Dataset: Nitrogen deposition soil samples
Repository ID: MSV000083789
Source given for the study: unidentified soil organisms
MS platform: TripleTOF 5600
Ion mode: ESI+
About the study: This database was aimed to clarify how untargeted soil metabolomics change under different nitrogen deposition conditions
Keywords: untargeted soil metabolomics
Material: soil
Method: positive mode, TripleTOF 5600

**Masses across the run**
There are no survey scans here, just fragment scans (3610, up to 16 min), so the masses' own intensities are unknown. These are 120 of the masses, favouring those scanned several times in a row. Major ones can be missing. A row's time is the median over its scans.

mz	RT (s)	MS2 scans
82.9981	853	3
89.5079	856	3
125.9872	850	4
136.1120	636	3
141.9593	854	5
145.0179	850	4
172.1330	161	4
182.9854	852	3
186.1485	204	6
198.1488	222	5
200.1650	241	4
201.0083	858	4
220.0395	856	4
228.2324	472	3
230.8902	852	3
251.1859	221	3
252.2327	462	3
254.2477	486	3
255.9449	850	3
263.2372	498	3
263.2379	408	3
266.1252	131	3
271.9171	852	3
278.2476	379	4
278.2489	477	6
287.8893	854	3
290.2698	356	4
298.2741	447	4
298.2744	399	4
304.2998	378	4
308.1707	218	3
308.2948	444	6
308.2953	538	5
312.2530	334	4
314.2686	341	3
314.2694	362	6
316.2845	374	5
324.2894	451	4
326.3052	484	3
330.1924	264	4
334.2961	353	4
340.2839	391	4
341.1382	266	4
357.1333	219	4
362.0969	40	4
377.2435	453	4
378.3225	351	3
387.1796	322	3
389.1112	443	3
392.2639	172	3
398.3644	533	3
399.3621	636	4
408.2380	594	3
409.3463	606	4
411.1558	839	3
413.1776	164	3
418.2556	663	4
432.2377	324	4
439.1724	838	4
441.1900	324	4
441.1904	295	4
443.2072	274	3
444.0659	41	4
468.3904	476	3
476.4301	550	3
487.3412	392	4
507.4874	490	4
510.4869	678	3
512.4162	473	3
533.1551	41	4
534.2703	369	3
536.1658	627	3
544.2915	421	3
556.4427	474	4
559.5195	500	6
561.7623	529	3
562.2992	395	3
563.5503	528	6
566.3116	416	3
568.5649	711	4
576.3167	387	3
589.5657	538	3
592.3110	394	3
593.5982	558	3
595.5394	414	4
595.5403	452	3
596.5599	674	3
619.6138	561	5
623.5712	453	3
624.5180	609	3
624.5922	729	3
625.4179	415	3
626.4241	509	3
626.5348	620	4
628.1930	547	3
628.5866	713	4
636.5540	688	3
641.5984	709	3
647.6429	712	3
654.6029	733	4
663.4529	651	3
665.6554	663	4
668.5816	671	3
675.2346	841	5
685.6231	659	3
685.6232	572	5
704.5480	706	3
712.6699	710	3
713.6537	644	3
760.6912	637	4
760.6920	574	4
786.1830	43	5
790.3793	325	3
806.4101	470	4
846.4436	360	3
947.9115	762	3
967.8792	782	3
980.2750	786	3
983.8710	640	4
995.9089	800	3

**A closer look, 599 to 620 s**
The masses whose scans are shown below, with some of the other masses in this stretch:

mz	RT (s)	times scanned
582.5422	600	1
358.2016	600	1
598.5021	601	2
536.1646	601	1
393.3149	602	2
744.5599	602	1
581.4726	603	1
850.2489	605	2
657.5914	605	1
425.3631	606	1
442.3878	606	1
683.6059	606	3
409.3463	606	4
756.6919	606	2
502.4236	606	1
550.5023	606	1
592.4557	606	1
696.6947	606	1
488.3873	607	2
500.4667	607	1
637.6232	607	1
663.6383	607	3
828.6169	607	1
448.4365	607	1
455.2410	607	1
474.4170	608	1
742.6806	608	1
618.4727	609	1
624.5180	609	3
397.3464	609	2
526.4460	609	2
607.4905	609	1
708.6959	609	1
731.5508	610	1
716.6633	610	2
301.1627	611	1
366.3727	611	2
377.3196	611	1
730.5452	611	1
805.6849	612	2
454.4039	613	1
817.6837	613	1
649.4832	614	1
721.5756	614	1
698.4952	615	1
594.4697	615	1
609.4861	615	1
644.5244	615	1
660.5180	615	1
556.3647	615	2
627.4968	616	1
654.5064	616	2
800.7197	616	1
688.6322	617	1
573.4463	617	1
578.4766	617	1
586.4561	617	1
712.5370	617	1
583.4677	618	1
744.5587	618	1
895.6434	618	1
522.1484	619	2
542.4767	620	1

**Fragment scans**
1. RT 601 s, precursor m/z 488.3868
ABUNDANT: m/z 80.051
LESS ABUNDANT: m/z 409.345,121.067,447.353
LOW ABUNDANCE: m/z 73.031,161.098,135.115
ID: Best ion formula, uncertain: C34H50NO+. (p = 0.80).
Peak assignments:
409.345 = C29H45O+ loss of C5H5N
135.115 = C10H15+
80.051 = C5H6N+

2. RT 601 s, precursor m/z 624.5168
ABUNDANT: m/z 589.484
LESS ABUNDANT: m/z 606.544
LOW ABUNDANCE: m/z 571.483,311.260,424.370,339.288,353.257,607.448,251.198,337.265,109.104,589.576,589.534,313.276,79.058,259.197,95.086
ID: Best ion formula, uncertain: C37H70NO6+.
Peak assignments:
589.484 = C37H65O5+ loss of H2O + NH3
339.288 = C21H39O3+
251.198 = C16H27O2+

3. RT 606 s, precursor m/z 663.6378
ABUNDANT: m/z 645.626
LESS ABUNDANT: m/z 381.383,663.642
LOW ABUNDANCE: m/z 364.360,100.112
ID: Ion C42H83N2O3+, likely [M+H]+ of C42H82N2O3; structure open. (p = 0.76). Class: Fatty Acyls.
Possible structures (probability):
CCCCCCC(O)CCCCCCCCCCC(=O)NCCCCCCNC(=O)CCCCCCCCCCC(O)CCCCCC as [M+H-H2O]+: 0.06
CCCCCCCCC=CCCCCCCCC(=O)NCCCCCCNC(=O)CCCCCCCCCCC(O)CCCCCC as [M+H]+ (in silico): 0.06
none of these: 0.88
Peak assignments:
663.642 = C42H83N2O3+ (precursor)
645.626 = C42H81N2O2+ loss of H2O
381.383 = C24H49N2O+
364.360 = C24H46NO+
100.112 = C6H14N+

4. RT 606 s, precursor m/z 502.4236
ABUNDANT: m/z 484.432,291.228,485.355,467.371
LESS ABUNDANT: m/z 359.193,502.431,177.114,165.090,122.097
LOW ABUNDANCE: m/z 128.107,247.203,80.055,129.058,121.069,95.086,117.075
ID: Fragments with one fitting formula: 122.097 C8H12N+, 95.086 C7H11+.

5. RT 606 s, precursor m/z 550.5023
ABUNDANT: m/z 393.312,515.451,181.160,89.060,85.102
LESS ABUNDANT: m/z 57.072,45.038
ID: Fragments with one fitting formula: 89.060 C4H9O2+, 85.102 C6H13+. Commonly read as 89.060 (polyethylene glycol unit), though other structures fit. Formula candidates: C38H64NO+, score 0.09.

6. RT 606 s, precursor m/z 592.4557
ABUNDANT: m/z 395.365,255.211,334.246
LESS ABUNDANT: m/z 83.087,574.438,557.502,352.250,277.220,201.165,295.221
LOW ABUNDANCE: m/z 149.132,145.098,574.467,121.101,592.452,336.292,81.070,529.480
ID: Best ion formula, uncertain: C35H62NO6+. (p = 0.69).
Possible structures for C35H58O6 [M+NH4]+ (probability):
Stigmasterol glucoside, CCC(C=CC(C)C1CCC2C3CC=C4CC(OC5OC(CO)C(O)C(O)C5O)CCC4(C)C3CCC12C)C(C)C: 0.25
alpha-Spinasterol glucoside, CCC(C=CC(C)C1CCC2C3=CCC4CC(OC5OC(CO)C(O)C(O)C5O)CCC4(C)C3CCC21C)C(C)C: 0.05
none of these: 0.70
Peak assignments:
592.452 = C35H62NO6+ (precursor)
395.365 = C29H47+
352.250 = C20H34NO4+
336.292 = C21H38NO2+
255.211 = C19H27+
201.165 = C15H21+
149.132 = C11H17+
121.101 = C9H13+
81.070 = C6H9+

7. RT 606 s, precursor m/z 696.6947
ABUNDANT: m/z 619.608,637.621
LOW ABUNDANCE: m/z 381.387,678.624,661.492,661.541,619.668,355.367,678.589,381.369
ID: Reads as inorganic or metal-containing ion. (p = 0.80)

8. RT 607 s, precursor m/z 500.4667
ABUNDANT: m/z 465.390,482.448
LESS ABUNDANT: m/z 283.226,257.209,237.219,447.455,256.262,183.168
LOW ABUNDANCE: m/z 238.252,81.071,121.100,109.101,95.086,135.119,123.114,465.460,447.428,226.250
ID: Ion formula C30H62NO4+; adduct and structure open. A better scan would help confirm this. Much of the strong signal is not assigned to this ion.

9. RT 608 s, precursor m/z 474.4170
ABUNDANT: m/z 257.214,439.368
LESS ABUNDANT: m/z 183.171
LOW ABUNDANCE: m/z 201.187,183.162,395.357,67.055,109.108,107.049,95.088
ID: Ion formula C27H56NO5+; adduct and structure open. (p = 0.99). Class: Glycerolipids.
Peak assignments:
201.187 = C12H25O2+
107.049 = C7H7O+
67.055 = C5H7+

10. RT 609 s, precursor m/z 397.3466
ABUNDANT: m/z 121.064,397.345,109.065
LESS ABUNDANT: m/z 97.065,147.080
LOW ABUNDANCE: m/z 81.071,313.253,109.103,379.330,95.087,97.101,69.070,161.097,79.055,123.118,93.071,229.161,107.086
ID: Best ion formula, uncertain: C28H45O+. A better scan would help confirm this. (p = 0.80).
Peak assignments:
397.345 = C28H45O+ (precursor)
313.253 = C22H33O+ loss of C6H12
229.161 = C16H21O+
161.097 = C11H13O+
147.080 = C10H11O+
123.118 = C9H15+
121.064 = C8H9O+
109.103 = C8H13+
109.065 = C7H9O+
107.086 = C8H11+
97.101 = C7H13+
97.065 = C6H9O+
93.071 = C7H9+
81.071 = C6H9+
79.055 = C6H7+
69.070 = C5H9+

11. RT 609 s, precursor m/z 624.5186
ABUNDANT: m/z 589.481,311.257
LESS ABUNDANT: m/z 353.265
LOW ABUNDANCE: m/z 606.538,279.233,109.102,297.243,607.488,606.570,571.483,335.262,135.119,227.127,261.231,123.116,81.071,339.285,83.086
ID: Best ion formula, uncertain: C37H70NO6+.
Peak assignments:
607.488 = C37H67O6+ loss of NH3
589.481 = C37H65O5+ loss of H2O + NH3
311.257 = C19H35O3+
297.243 = C18H33O3+
279.233 = C18H31O2+
227.127 = C12H19O4+
123.116 = C9H15+
109.102 = C8H13+
83.086 = C6H11+
81.071 = C6H9+

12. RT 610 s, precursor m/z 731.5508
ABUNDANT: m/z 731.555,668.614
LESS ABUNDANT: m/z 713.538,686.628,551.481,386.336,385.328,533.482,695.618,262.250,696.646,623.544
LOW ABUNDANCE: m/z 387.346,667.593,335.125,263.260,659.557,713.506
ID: Best ion formula, uncertain: C40H76NO10+. What was isolated is the M+1 isotope of that ion.

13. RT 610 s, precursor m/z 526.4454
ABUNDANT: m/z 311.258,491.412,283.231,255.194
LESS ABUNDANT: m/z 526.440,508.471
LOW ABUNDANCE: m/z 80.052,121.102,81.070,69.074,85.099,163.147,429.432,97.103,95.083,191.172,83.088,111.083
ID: Ion formula C31H60NO5+; adduct and structure open. (p = 1.00).
Peak assignments:
526.440 = C31H60NO5+ (precursor)
491.412 = C31H55O4+ loss of H2O + NH3
429.432 = C27H57O3+ loss of C4H3NO2
311.258 = C19H35O3+
255.194 = C15H27O3+
163.147 = C12H19+
121.102 = C9H13+
81.070 = C6H9+

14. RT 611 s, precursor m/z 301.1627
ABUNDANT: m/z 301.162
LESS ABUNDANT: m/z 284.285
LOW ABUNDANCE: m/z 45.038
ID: Best ion formula, uncertain: C13H26NaO6+. This ion alone may not settle the call.

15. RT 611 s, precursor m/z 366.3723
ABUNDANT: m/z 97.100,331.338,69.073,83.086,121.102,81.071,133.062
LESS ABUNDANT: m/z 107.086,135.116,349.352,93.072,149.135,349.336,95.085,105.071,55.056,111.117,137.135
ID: Fragments with one fitting formula: 121.102 C9H13+, 111.117 C8H15+, 107.086 C8H11+, 97.100 C7H13+, 83.086 C6H11+.

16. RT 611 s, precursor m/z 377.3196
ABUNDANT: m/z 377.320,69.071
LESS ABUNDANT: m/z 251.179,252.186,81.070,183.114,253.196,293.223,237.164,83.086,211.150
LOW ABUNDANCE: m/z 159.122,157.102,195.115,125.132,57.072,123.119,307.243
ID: Best ion formula, uncertain: C28H41+. (p = 0.79).
Peak assignments:
377.320 = C28H41+ (precursor)
307.243 = C23H31+ loss of C5H10
253.196 = C19H25+
251.179 = C19H23+
237.164 = C18H21+
211.150 = C16H19+
195.115 = C15H15+
157.102 = C12H13+
125.132 = C9H17+
83.086 = C6H11+
81.070 = C6H9+
69.071 = C5H9+

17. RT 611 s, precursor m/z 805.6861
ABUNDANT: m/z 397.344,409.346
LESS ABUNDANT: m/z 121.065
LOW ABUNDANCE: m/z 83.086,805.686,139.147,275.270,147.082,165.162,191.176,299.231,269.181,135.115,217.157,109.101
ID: Fragments with one fitting formula: 139.147 C10H19+, 83.086 C6H11+.

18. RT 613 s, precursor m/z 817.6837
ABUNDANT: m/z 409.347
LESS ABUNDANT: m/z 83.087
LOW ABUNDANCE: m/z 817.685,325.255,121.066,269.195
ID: Ion formula C58H89O2+; adduct and structure open. (p = 0.93). Class: Steroids and steroid derivatives.
Peak assignments:
817.685 = C58H89O2+ (precursor)
409.347 = C29H45O+
325.255 = C23H33O+
121.066 = C8H9O+
83.087 = C6H11+

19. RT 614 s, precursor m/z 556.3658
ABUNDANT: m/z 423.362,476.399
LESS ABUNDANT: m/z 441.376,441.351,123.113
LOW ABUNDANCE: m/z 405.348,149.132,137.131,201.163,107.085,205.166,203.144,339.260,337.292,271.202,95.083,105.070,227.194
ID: Best ion formula, uncertain: C30H54NO6S+. (p = 0.58).
Peak assignments:
441.376 = C27H53O2S+
423.362 = C27H51OS+
337.292 = C22H41S+
203.144 = C14H19O+
201.163 = C15H21+
149.132 = C11H17+
137.131 = C10H17+
107.085 = C8H11+
105.070 = C8H9+

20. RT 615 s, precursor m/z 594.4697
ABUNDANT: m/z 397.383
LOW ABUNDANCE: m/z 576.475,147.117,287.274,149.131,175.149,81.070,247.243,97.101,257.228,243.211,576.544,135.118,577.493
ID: [M+NH4]+ of C35H60O6; a weak lead is Daucosterol, CCC(CCC(C)C1CCC2C3CC=C4CC(OC5OC(CO)C(O)C(O)C5O)CCC4(C)C3CCC12C)C(C)C or something close to it. (p = 0.57).
Peak assignments:
397.383 = C29H49+
287.274 = C21H35+
247.243 = C18H31+
175.149 = C13H19+
149.131 = C11H17+
147.117 = C11H15+
81.070 = C6H9+

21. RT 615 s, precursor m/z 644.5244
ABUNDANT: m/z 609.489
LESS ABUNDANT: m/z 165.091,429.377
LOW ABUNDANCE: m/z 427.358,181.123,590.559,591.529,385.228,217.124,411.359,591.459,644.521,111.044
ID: Ion formula C40H70NO5+; adduct and structure open. (p = 0.95). Class: Prenol lipids.
Peak assignments:
644.521 = C40H70NO5+ (precursor)
609.489 = C40H65O4+ loss of H2O + NH3
427.358 = C29H47O2+
411.359 = C29H47O+
217.124 = C14H17O2+
181.123 = C11H17O2+
165.091 = C10H13O2+

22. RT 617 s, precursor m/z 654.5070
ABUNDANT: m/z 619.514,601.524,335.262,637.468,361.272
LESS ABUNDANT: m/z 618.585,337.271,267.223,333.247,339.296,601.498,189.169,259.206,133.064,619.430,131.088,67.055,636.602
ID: Best ion formula, uncertain: C41H68NO5+.

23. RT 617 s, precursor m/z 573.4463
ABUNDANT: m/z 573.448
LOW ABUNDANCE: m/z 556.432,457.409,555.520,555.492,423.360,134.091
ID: Best ion formula, uncertain: C34H62NaO5+. This ion alone may not settle the call.

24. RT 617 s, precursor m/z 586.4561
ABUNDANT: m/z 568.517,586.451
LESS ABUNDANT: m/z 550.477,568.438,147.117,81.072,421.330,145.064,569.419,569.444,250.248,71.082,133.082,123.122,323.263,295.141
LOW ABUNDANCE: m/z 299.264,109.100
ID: Neutral losses: HCl to 550.477. Fragments with one fitting formula: 147.117 C11H15+.

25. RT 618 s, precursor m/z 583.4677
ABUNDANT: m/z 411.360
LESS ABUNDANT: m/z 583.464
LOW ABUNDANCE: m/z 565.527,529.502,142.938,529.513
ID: Formula candidates: C33H63N2O6+, score 0.08.

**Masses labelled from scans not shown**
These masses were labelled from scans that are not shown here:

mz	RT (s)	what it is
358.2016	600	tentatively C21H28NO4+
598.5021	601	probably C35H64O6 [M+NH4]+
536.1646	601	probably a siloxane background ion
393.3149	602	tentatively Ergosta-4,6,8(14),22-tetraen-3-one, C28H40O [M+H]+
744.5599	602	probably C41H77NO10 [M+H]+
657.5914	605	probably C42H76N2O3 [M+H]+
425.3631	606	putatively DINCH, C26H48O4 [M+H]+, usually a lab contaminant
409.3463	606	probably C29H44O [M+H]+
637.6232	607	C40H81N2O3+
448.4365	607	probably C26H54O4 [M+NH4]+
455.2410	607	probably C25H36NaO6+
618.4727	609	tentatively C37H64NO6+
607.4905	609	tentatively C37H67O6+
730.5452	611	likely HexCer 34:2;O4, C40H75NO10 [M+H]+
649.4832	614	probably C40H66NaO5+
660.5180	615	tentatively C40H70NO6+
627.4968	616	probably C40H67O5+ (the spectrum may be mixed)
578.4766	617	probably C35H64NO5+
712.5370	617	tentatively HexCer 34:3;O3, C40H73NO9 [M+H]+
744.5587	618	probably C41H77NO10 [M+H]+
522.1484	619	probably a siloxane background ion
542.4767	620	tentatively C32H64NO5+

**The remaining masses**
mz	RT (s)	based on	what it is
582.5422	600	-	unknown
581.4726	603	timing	probably [M+H]+ of the molecule that gives 598.5021 (C35H64O6)
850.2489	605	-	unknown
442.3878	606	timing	probably [M+NH4]+ of the molecule that gives 425.3631 (putatively DINCH), usually a lab contaminant
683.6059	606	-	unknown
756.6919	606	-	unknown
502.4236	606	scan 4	unknown
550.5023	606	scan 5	unknown
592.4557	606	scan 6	tentatively C35H62NO6+
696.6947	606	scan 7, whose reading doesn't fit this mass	unknown
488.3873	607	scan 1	tentatively C34H50NO+
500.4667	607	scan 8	probably C30H62NO4+ (the spectrum may be mixed)
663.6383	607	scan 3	probably C42H82N2O3 [M+H]+
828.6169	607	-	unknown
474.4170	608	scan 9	C27H56NO5+
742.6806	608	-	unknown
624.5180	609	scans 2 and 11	tentatively C37H70NO6+
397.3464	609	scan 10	tentatively C28H45O+
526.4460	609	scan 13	C31H60NO5+
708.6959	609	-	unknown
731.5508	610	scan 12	perhaps an isotope peak of C40H76NO10+
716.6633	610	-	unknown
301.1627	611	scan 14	tentatively C13H26NaO6+
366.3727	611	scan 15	unknown
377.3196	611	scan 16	tentatively C28H41+
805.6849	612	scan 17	unknown
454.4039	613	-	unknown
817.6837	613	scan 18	C58H89O2+
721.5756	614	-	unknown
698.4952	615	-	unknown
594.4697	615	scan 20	tentatively Daucosterol or an isomer, C35H60O6 [M+NH4]+
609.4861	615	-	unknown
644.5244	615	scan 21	C40H70NO5+
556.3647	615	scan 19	tentatively C30H54NO6S+
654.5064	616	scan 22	tentatively C41H68NO5+
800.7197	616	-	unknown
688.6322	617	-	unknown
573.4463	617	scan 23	tentatively C34H62NaO5+
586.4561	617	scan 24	unknown
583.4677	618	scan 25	unknown
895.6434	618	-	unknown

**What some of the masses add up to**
- At 601 s, 2 masses probably come from one molecule, C35H64O6: 598.5021 [M+NH4]+ and 581.4726 [M+H]+.
- At 606 s, 2 masses probably come from one molecule, putatively DINCH (C26H48O4), usually a lab contaminant: 425.3631 [M+H]+ and 442.3878 [M+NH4]+.